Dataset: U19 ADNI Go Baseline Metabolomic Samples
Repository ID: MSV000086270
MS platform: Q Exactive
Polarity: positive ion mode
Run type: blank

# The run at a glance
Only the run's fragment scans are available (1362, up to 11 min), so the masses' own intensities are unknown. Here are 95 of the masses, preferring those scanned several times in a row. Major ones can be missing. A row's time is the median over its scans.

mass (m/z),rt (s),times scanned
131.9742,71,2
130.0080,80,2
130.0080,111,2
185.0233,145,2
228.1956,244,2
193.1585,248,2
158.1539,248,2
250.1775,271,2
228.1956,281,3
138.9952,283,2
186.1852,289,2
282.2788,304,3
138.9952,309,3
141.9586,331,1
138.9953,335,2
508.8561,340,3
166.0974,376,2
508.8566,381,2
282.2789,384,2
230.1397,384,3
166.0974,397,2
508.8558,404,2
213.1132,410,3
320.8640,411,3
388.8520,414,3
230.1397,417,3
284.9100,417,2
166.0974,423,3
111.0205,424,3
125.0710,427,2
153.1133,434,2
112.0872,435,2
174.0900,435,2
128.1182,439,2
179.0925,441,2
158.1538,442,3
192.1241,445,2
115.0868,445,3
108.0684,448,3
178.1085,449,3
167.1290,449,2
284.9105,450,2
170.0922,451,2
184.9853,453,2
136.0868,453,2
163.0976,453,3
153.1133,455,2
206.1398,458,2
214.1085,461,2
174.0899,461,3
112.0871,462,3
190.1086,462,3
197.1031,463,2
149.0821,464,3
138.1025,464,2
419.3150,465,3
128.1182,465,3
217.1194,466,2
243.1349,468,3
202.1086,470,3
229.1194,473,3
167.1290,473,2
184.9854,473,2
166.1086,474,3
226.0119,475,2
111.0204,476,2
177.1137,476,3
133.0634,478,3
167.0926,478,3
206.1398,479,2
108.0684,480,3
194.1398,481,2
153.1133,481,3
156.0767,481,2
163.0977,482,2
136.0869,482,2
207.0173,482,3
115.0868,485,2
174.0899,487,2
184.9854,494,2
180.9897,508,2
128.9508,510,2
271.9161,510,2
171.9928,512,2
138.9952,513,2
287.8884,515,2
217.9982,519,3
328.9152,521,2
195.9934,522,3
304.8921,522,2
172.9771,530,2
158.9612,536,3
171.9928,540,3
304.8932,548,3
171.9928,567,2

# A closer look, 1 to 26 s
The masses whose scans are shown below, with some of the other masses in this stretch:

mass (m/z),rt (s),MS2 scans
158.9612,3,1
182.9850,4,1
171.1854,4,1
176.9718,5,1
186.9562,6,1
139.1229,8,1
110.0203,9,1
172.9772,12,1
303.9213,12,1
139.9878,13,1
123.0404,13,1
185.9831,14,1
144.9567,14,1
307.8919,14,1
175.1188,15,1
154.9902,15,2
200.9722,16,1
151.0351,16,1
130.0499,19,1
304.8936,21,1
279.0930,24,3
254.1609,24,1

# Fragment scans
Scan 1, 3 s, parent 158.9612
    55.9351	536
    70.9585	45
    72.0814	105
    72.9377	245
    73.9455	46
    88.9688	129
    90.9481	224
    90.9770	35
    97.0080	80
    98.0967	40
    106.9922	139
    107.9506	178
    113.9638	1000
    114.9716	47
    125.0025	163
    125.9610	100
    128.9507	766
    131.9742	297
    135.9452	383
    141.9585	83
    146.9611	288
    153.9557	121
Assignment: Likely inorganic or metal-containing ion. (p = 0.80)

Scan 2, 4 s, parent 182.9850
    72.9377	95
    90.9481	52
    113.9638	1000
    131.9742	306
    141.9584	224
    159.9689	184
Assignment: Likely inorganic or metal-containing ion. (p = 0.80)

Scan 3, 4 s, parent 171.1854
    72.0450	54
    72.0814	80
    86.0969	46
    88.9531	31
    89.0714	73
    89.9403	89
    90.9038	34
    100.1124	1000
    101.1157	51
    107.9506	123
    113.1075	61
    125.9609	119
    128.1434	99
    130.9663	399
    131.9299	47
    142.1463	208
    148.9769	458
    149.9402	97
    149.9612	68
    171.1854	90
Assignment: C10H23N2+; most likely C10H22N2 as [M+H]+. No structure assigned. (p = 0.83).
Assigned peaks: 72.0814 C4H10N+ (loss of C6H13N); 86.0969 C5H12N+ (loss of C5H11N); 100.1124 C6H14N+ (loss of C4H9N); 113.1075 C6H13N2+ (loss of C4H10); 128.1434 C8H18N+ (loss of C2H5N); 171.1854 precursor

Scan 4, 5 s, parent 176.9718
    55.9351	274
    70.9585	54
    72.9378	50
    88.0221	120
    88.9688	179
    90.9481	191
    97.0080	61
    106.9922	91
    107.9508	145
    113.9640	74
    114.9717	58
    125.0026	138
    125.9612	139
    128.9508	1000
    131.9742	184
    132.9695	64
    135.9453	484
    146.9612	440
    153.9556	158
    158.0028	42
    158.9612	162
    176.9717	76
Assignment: Likely inorganic or metal-containing ion. (p = 0.80)

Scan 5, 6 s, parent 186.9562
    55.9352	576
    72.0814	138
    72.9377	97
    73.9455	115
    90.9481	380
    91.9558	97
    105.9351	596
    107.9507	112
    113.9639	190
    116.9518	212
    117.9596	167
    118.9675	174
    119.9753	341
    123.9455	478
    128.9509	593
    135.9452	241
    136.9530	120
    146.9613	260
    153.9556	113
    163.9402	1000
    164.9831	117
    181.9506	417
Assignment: Likely inorganic or metal-containing ion. (p = 0.80)

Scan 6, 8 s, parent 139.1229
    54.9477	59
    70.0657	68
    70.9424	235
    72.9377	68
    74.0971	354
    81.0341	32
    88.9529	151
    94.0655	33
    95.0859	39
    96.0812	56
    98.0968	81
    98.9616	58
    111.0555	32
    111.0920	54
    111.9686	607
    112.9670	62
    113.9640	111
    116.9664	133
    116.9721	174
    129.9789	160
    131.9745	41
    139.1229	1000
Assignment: Best ion formula, uncertain: C8H15N2+. The call may need more than this one scan. Some main peaks are unassigned, so the spectrum may be mixed.

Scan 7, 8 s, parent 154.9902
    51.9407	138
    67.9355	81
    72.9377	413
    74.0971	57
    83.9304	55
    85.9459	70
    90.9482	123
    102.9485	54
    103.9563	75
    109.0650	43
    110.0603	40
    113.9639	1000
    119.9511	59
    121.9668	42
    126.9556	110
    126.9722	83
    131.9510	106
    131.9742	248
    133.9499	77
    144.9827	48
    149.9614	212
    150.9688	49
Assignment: Likely inorganic or metal-containing ion. (p = 0.80)

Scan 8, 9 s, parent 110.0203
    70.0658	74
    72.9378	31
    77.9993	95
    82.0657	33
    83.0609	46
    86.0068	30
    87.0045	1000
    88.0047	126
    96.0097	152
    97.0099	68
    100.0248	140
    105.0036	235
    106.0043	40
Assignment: Likely inorganic or metal-containing ion. (p = 0.91)

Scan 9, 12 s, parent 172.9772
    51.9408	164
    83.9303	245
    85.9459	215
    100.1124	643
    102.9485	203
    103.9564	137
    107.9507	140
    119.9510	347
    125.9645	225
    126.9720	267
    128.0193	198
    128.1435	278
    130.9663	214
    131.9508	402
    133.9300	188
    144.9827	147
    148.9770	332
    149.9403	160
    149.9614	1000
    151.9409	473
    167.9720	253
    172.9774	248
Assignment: Likely inorganic or metal-containing ion. (p = 0.80)

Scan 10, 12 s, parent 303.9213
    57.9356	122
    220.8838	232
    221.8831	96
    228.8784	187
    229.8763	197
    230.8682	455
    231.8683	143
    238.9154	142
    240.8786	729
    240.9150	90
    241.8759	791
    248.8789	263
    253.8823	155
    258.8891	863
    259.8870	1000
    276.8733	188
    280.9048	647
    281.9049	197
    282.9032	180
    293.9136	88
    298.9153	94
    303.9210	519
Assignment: Likely inorganic or metal-containing ion. (p = 0.80)

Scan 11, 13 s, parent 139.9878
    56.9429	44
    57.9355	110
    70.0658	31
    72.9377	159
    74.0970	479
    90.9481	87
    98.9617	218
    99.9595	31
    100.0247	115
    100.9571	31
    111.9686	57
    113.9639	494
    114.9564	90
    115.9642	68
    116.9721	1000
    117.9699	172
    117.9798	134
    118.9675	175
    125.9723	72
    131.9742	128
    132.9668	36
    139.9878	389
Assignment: Likely inorganic or metal-containing ion. (p = 0.80)

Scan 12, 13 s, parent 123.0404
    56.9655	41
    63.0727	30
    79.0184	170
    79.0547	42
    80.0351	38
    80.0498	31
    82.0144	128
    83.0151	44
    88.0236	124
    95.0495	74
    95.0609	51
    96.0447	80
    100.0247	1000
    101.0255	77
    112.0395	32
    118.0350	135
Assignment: Likely magnesium adduct ion: MgC4H7N2O+. (p = 0.60)

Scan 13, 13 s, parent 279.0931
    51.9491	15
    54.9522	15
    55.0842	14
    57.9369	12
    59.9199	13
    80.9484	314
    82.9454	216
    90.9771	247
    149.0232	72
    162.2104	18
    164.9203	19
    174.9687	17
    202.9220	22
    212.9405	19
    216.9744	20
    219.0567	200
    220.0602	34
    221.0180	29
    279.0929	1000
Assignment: The ion is C18H16OP+. A better scan would help confirm this.

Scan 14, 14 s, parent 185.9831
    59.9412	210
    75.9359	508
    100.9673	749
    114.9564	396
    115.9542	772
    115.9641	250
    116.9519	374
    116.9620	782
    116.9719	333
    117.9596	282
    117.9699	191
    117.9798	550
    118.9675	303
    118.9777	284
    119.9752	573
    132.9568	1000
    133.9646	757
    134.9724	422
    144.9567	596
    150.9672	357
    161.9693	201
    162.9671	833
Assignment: Likely inorganic or metal-containing ion. (p = 0.80)

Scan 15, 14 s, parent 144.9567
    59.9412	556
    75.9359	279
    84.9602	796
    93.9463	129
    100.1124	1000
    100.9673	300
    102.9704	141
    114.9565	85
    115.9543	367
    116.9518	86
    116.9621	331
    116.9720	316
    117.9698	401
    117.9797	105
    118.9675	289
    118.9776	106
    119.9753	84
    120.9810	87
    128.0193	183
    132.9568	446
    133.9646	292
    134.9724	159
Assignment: Likely inorganic or metal-containing ion. (p = 0.80)

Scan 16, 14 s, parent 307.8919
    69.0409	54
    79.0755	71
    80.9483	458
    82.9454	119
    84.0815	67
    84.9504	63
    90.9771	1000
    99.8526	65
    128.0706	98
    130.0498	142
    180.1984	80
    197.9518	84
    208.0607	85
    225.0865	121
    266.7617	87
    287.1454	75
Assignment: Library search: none. No formula scored well. Fragments with one fitting formula: 84.0815 C5H10N+.

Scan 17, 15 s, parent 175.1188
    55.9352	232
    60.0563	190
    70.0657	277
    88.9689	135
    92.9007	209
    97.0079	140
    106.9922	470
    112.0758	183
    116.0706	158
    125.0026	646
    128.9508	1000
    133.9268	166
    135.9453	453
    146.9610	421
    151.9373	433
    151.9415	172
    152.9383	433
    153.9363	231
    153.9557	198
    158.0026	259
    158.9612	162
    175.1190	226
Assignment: Best ion formula, uncertain: C6H15N4O2+. Some main peaks are unassigned, so the spectrum may be mixed.

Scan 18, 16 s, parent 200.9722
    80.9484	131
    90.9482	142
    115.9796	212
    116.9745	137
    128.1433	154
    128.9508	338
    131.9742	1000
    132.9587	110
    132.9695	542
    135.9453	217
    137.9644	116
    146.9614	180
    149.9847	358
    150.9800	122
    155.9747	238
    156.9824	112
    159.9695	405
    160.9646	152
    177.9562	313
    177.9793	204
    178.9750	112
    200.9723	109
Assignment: Likely iron adduct ion: FeC5H7NO4+. (p = 0.97)

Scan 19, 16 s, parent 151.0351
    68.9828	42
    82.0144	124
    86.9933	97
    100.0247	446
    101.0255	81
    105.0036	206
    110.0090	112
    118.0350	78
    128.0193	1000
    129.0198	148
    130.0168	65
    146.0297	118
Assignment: Likely magnesium adduct ion: MgC5H7N2O2+. (p = 0.79)

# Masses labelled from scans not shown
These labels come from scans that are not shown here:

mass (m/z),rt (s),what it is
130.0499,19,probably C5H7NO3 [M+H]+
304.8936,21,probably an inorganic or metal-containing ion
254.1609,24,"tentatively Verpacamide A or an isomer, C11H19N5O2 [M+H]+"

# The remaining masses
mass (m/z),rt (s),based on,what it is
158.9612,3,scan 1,probably an inorganic or metal-containing ion
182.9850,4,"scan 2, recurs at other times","probably an inorganic or metal-containing ion (perhaps background, or a peak's tail)"
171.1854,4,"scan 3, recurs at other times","probably C10H22N2 [M+H]+ (perhaps background, or a peak's tail)"
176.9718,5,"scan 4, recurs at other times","probably an inorganic or metal-containing ion (perhaps background, or a peak's tail)"
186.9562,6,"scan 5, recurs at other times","probably an inorganic or metal-containing ion (perhaps background, or a peak's tail)"
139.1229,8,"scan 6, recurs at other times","tentatively C8H15N2+ (the spectrum may be mixed) (perhaps background, or a peak's tail)"
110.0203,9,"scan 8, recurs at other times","probably an inorganic or metal-containing ion (perhaps background, or a peak's tail)"
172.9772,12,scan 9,probably an inorganic or metal-containing ion
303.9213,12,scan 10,probably an inorganic or metal-containing ion
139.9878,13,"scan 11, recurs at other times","probably an inorganic or metal-containing ion (perhaps background, or a peak's tail)"
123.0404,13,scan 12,probably a magnesium adduct ion
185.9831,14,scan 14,probably an inorganic or metal-containing ion
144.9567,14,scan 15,probably an inorganic or metal-containing ion
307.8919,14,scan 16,no label
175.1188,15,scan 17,tentatively C6H15N4O2+ (the spectrum may be mixed)
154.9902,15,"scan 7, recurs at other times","probably an inorganic or metal-containing ion (perhaps background, or a peak's tail)"
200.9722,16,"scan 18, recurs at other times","probably an iron adduct ion (perhaps background, or a peak's tail)"
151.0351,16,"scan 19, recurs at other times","probably a magnesium adduct ion (perhaps background, or a peak's tail)"
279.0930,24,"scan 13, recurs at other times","probably C18H16OP+ (perhaps background, or a peak's tail)"